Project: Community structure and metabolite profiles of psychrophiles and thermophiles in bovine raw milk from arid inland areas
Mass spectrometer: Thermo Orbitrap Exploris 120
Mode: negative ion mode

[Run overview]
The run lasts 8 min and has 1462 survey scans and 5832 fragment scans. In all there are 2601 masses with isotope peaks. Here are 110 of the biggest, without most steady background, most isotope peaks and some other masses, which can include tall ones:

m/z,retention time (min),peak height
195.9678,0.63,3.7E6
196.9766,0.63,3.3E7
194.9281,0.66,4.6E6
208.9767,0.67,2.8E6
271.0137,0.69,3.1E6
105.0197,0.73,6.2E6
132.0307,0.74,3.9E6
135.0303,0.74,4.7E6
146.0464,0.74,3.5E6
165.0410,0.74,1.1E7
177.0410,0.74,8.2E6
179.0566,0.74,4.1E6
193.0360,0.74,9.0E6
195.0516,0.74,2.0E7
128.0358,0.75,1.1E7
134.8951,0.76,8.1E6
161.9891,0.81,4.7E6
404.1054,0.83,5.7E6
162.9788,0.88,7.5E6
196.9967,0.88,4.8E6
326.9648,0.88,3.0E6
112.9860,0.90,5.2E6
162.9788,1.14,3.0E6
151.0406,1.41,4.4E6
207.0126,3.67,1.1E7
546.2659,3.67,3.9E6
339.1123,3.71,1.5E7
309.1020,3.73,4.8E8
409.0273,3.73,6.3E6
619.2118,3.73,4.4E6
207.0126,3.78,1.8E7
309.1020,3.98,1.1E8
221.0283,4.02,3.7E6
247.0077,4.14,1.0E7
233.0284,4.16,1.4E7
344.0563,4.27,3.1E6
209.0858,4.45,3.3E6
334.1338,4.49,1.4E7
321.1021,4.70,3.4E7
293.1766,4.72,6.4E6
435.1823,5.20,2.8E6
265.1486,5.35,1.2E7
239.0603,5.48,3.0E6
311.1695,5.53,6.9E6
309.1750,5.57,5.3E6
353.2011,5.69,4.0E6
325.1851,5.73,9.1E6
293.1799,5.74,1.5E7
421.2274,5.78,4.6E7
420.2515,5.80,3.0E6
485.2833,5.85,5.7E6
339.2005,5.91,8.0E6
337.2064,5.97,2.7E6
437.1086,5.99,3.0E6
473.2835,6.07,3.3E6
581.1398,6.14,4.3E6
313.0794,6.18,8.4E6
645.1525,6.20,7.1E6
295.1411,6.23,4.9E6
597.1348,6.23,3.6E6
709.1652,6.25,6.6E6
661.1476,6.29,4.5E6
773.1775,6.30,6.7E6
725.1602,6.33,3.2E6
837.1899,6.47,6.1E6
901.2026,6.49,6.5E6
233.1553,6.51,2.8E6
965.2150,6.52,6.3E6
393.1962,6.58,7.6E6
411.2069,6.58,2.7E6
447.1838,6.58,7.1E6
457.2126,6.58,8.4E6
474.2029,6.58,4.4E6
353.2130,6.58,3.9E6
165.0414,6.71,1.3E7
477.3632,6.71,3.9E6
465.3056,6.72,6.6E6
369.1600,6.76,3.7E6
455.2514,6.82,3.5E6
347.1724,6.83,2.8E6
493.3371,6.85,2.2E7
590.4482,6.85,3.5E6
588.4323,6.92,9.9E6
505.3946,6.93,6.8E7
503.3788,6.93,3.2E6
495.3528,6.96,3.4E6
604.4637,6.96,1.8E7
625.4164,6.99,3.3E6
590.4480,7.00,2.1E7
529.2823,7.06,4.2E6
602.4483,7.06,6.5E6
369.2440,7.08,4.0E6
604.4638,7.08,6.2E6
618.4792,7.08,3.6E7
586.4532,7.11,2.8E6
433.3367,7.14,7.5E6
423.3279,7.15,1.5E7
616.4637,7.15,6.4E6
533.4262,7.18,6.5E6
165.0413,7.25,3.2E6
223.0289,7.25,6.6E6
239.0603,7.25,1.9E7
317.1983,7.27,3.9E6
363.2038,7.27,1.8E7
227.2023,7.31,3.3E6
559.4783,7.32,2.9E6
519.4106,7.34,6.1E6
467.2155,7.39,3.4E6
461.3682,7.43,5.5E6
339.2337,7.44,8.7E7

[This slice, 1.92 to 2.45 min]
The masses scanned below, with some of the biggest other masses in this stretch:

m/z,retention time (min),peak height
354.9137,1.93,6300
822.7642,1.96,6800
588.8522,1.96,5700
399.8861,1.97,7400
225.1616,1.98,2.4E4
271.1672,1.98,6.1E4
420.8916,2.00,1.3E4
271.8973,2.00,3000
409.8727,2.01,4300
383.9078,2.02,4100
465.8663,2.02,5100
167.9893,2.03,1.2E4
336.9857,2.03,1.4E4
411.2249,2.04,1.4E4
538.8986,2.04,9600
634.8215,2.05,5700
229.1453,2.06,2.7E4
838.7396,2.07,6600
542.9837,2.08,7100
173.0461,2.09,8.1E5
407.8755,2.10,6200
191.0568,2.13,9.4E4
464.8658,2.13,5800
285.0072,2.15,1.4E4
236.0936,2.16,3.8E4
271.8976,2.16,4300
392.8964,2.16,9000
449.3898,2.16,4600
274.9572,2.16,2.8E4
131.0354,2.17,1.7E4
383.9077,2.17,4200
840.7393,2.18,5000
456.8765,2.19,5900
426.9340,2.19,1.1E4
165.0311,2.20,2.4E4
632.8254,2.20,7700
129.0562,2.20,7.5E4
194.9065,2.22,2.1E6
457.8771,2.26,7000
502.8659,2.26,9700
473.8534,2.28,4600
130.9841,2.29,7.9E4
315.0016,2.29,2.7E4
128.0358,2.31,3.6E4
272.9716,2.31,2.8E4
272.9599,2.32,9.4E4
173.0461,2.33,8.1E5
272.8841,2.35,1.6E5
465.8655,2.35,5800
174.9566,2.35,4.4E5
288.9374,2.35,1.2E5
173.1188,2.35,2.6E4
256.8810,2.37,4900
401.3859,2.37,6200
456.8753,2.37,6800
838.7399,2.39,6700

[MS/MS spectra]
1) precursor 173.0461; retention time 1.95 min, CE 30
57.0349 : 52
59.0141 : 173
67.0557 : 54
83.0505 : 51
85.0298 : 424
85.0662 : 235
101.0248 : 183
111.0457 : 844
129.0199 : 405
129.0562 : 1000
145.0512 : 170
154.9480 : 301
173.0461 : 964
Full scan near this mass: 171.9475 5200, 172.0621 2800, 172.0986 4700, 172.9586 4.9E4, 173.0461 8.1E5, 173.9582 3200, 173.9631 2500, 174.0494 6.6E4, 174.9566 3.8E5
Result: The ion is C7H9O5-.
Peak formulas, by exact mass: 57.0349: C3H5O- | 59.0141: C2H3O2- | 67.0557: C5H7- | 83.0505: C5H7O- (loss of C2H2O4) | 85.0298: C4H5O2- (loss of C3H4O3) | 85.0662: C5H9O- (loss of C2O4) | 101.0248: C4H5O3- (loss of C3H4O2) | 111.0457: C6H7O2- (loss of CH2O3) | 129.0199: C5H5O4- (loss of C2H4O) | 129.0562: C6H9O3- (loss of CO2) | 145.0512: C6H9O4- (loss of CO) | 173.0461: precursor

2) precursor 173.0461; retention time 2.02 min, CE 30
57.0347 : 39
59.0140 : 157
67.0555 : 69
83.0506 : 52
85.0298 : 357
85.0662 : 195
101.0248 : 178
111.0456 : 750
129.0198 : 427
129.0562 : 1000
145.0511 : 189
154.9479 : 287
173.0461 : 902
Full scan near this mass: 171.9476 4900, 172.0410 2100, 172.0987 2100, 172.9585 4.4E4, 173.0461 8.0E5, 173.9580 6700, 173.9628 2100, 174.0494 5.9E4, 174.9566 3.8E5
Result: The ion is C7H9O5-.
Peak formulas, by exact mass: 59.0140: C2H3O2- | 67.0555: C5H7- | 83.0506: C5H7O- (loss of C2H2O4) | 85.0298: C4H5O2- (loss of C3H4O3) | 85.0662: C5H9O- (loss of C2O4) | 101.0248: C4H5O3- (loss of C3H4O2) | 111.0456: C6H7O2- (loss of CH2O3) | 129.0198: C5H5O4- (loss of C2H4O) | 129.0562: C6H9O3- (loss of CO2) | 145.0511: C6H9O4- (loss of CO) | 173.0461: precursor

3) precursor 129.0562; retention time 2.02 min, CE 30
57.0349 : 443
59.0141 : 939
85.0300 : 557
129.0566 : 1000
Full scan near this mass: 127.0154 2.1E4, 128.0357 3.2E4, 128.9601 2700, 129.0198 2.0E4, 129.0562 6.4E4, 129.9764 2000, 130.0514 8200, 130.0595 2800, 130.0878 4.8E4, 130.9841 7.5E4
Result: The ion is C6H9O3-.
Peak formulas, by exact mass: 57.0349: C3H5O- (loss of C3H4O2) | 59.0141: C2H3O2- (loss of C4H6O) | 85.0300: C4H5O2- (loss of C2H4O) | 129.0566: precursor

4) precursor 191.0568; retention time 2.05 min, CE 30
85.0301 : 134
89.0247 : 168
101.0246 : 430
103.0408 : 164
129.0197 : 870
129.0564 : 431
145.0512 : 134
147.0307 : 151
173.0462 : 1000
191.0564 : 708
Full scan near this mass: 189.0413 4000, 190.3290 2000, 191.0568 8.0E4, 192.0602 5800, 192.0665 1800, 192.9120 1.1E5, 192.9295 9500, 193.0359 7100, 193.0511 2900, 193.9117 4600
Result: The ion is C7H11O6-.
Peak formulas, by exact mass: 85.0301: C4H5O2- | 89.0247: C3H5O3- | 101.0246: C4H5O3- (loss of C3H6O3) | 103.0408: C4H7O3- (loss of C3H4O3) | 129.0197: C5H5O4- (loss of C2H6O2) | 129.0564: C6H9O3- (loss of CH2O3) | 145.0512: C6H9O4- (loss of CH2O2) | 147.0307: C5H7O5- (loss of C2H4O) | 173.0462: C7H9O5- (loss of H2O) | 191.0564: precursor

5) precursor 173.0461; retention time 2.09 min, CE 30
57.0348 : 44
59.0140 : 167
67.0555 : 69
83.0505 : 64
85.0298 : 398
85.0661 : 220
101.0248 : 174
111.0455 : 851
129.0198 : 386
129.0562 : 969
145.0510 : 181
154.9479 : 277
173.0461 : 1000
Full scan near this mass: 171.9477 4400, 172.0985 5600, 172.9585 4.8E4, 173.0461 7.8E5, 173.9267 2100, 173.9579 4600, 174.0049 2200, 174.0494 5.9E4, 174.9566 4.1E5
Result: The ion is C7H9O5-.
Peak formulas, by exact mass: 57.0348: C3H5O- | 59.0140: C2H3O2- | 67.0555: C5H7- | 83.0505: C5H7O- (loss of C2H2O4) | 85.0298: C4H5O2- (loss of C3H4O3) | 85.0661: C5H9O- (loss of C2O4) | 101.0248: C4H5O3- (loss of C3H4O2) | 111.0455: C6H7O2- (loss of CH2O3) | 129.0198: C5H5O4- (loss of C2H4O) | 129.0562: C6H9O3- (loss of CO2) | 145.0510: C6H9O4- (loss of CO) | 173.0461: precursor

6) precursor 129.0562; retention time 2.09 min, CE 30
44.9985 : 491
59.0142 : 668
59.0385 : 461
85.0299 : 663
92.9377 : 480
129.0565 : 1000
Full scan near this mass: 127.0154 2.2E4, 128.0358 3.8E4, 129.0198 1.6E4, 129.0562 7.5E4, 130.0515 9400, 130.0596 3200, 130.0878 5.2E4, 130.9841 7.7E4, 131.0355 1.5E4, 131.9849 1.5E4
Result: The ion is C6H9O3-.
Peak formulas, by exact mass: 44.9985: CHO2- (loss of C5H8O) | 59.0142: C2H3O2- (loss of C4H6O) | 85.0299: C4H5O2- (loss of C2H4O) | 129.0565: precursor

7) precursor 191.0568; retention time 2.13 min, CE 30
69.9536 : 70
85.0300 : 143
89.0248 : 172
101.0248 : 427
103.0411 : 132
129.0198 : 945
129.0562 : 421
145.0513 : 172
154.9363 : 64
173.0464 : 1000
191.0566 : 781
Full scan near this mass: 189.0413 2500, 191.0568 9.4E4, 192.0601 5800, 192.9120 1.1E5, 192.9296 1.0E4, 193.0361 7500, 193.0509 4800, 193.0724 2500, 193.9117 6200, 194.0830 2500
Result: The ion is C7H11O6-.
Peak formulas, by exact mass: 85.0300: C4H5O2- | 89.0248: C3H5O3- | 101.0248: C4H5O3- (loss of C3H6O3) | 103.0411: C4H7O3- (loss of C3H4O3) | 129.0198: C5H5O4- (loss of C2H6O2) | 129.0562: C6H9O3- (loss of CH2O3) | 145.0513: C6H9O4- (loss of CH2O2) | 173.0464: C7H9O5- (loss of H2O) | 191.0566: precursor

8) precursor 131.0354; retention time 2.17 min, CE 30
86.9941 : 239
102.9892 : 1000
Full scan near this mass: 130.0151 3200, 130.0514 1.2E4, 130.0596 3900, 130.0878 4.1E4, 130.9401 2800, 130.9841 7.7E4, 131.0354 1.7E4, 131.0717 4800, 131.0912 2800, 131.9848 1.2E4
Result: Ion formula probably C5H7O4-. This ion alone may not settle the call. The spectrum may be mixed.

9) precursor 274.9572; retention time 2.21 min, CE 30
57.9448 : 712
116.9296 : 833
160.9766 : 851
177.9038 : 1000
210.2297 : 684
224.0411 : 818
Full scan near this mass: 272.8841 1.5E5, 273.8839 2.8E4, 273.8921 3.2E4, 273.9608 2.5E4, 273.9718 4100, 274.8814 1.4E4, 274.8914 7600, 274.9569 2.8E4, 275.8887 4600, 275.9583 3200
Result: Likely inorganic or metal-containing ion.

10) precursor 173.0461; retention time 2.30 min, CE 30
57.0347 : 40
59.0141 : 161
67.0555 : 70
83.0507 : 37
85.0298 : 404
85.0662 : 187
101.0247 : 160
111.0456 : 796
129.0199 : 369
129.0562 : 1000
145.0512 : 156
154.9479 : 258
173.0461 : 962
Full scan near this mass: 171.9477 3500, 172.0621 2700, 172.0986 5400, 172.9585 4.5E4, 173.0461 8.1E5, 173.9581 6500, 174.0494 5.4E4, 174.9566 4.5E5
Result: The ion is C7H9O5-.
Peak formulas, by exact mass: 57.0347: C3H5O- | 59.0141: C2H3O2- | 67.0555: C5H7- | 85.0298: C4H5O2- (loss of C3H4O3) | 85.0662: C5H9O- (loss of C2O4) | 101.0247: C4H5O3- (loss of C3H4O2) | 111.0456: C6H7O2- (loss of CH2O3) | 129.0199: C5H5O4- (loss of C2H4O) | 129.0562: C6H9O3- (loss of CO2) | 145.0512: C6H9O4- (loss of CO) | 173.0461: precursor

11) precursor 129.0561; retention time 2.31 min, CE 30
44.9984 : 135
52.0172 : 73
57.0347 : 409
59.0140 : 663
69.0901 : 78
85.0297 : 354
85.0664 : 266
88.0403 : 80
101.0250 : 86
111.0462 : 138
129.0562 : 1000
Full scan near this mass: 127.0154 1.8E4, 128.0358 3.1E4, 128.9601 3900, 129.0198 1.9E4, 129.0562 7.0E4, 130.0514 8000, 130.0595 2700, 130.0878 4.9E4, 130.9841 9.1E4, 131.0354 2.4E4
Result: The ion is C6H9O3-.
Peak formulas, by exact mass: 44.9984: CHO2- (loss of C5H8O) | 57.0347: C3H5O- (loss of C3H4O2) | 59.0140: C2H3O2- (loss of C4H6O) | 85.0297: C4H5O2- (loss of C2H4O) | 85.0664: C5H9O- (loss of CO2) | 101.0250: C4H5O3- (loss of C2H4) | 111.0462: C6H7O2- (loss of H2O) | 129.0562: precursor

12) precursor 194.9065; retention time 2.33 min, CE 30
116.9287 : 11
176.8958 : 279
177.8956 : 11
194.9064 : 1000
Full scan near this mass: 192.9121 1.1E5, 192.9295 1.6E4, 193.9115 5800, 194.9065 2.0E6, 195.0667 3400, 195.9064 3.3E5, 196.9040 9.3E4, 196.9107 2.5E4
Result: Likely inorganic or metal-containing ion.

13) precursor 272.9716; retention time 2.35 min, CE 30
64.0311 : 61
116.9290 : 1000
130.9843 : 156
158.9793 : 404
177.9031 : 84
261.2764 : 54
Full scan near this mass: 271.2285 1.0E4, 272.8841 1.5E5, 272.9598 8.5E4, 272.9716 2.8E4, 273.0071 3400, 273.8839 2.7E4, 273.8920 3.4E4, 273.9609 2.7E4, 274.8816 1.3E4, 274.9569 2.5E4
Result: Likely inorganic or metal-containing ion. The spectrum may be mixed.

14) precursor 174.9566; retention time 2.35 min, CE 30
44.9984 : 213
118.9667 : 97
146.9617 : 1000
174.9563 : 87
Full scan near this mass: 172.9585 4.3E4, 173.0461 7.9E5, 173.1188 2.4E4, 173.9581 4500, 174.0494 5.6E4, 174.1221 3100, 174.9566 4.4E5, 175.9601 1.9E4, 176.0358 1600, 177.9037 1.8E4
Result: Likely inorganic or metal-containing ion. This scan alone may not settle the call.

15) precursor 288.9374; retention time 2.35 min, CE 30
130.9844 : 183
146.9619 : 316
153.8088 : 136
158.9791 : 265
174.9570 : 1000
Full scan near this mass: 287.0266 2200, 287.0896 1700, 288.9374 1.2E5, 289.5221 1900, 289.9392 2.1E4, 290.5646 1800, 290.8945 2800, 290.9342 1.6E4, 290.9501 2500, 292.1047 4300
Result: Likely inorganic or metal-containing ion.

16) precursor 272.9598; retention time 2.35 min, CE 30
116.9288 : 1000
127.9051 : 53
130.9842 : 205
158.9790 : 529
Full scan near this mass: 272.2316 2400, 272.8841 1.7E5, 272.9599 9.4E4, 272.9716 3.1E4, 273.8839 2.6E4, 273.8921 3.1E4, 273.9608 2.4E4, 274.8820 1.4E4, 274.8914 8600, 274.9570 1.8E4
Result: Likely inorganic or metal-containing ion. The spectrum may be mixed.

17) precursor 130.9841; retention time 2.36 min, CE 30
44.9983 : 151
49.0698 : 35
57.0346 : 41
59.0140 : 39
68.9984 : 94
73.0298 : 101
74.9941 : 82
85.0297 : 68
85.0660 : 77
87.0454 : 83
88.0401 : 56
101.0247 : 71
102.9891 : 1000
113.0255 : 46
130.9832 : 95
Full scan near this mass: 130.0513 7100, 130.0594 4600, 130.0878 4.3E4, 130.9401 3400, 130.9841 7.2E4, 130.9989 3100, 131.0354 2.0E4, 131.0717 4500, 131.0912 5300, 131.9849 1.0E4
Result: Neutral losses: CO to 102.9891.

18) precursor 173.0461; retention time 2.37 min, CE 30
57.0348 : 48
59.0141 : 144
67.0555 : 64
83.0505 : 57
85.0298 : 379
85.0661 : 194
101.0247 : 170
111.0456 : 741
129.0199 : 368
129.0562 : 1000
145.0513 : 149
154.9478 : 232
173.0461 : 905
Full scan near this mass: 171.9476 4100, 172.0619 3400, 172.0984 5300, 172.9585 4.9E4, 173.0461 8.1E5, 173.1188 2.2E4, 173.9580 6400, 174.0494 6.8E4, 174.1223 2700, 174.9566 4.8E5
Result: The ion is C7H9O5-.
Peak formulas, by exact mass: 57.0348: C3H5O- | 59.0141: C2H3O2- | 67.0555: C5H7- | 83.0505: C5H7O- (loss of C2H2O4) | 85.0298: C4H5O2- (loss of C3H4O3) | 85.0661: C5H9O- (loss of C2O4) | 101.0247: C4H5O3- (loss of C3H4O2) | 111.0456: C6H7O2- (loss of CH2O3) | 129.0199: C5H5O4- (loss of C2H4O) | 129.0562: C6H9O3- (loss of CO2) | 145.0513: C6H9O4- (loss of CO) | 173.0461: precursor

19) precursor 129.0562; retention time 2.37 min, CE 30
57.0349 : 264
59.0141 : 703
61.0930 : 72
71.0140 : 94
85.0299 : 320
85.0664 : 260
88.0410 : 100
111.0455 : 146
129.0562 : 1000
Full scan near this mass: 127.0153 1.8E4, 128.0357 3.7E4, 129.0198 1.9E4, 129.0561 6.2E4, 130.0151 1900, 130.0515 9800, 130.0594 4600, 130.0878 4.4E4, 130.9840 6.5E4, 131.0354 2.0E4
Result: The ion is C6H9O3-.
Peak formulas, by exact mass: 57.0349: C3H5O- (loss of C3H4O2) | 59.0141: C2H3O2- (loss of C4H6O) | 71.0140: C3H3O2- (loss of C3H6O) | 85.0299: C4H5O2- (loss of C2H4O) | 85.0664: C5H9O- (loss of CO2) | 111.0455: C6H7O2- (loss of H2O) | 129.0562: precursor

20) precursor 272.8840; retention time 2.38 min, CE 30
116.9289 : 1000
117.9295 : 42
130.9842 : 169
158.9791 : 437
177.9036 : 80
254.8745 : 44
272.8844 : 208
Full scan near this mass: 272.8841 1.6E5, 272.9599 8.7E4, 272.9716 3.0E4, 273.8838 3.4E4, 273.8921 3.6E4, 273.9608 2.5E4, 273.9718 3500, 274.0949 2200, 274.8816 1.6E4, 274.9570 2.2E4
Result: Likely inorganic or metal-containing ion.

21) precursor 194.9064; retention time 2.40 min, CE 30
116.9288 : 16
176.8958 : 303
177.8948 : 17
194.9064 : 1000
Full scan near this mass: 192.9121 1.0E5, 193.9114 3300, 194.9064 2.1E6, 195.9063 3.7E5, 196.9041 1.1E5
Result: Likely inorganic or metal-containing ion.

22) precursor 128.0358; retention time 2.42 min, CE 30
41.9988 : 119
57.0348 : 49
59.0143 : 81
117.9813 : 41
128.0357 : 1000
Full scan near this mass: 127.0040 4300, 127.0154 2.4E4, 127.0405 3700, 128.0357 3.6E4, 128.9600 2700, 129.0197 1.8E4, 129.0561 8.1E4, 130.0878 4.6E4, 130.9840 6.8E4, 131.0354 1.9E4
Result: C5H6NO3-; most likely C5H7NO3 as [M-H]-. No structure assigned.
Peak formulas, by exact mass: 41.9988: CNO- (loss of C4H6O2) | 57.0348: C3H5O- (loss of C2HNO2) | 59.0143: C2H3O2- (loss of C3H3NO) | 128.0357: precursor
Structure candidates for C5H7NO3 [M-H]-, most likely first: (3-oxoazetidin-2-yl) acetate, CC(=O)OC1NCC1=O, p=0.10 | something else, p=0.90

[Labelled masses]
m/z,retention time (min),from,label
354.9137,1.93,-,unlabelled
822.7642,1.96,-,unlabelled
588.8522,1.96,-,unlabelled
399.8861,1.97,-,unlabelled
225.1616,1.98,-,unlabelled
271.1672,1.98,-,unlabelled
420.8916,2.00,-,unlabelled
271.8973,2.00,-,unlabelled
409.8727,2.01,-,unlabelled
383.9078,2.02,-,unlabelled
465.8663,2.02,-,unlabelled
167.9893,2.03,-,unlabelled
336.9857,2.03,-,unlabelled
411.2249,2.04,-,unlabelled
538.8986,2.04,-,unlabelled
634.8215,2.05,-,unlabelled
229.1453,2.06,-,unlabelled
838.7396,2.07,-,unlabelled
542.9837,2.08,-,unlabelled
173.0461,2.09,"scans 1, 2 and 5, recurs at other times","C7H9O5- (perhaps background, or a peak's tail)"
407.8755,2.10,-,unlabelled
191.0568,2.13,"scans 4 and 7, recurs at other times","C7H11O6- (perhaps background, or a peak's tail)"
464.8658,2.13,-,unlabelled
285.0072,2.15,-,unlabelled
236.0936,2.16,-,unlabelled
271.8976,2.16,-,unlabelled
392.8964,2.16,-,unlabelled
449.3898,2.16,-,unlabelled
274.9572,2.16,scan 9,probably an inorganic or metal-containing ion
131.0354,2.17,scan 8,tentatively C5H7O4- (the spectrum may be mixed)
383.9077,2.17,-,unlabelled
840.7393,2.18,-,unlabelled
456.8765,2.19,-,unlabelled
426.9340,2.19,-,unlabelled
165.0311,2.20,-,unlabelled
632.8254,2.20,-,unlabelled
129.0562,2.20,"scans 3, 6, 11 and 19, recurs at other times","C6H9O3- (perhaps background, or a peak's tail)"
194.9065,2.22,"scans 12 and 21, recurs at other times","probably an inorganic or metal-containing ion (perhaps background, or a peak's tail)"
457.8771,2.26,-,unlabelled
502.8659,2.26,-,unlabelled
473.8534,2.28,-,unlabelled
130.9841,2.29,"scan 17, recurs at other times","unlabelled (perhaps background, or a peak's tail)"
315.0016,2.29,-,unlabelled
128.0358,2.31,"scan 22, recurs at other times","probably C5H7NO3 [M-H]- (perhaps background, or a peak's tail)"
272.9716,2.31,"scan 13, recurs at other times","probably an inorganic or metal-containing ion (perhaps background, or a peak's tail)"
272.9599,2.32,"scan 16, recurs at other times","probably an inorganic or metal-containing ion (perhaps background, or a peak's tail)"
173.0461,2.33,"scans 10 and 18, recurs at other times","C7H9O5- (perhaps background, or a peak's tail)"
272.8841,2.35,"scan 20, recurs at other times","probably an inorganic or metal-containing ion (perhaps background, or a peak's tail)"
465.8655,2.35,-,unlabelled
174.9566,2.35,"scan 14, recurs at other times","probably an inorganic or metal-containing ion (perhaps background, or a peak's tail)"
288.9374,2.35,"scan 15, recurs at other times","probably an inorganic or metal-containing ion (perhaps background, or a peak's tail)"
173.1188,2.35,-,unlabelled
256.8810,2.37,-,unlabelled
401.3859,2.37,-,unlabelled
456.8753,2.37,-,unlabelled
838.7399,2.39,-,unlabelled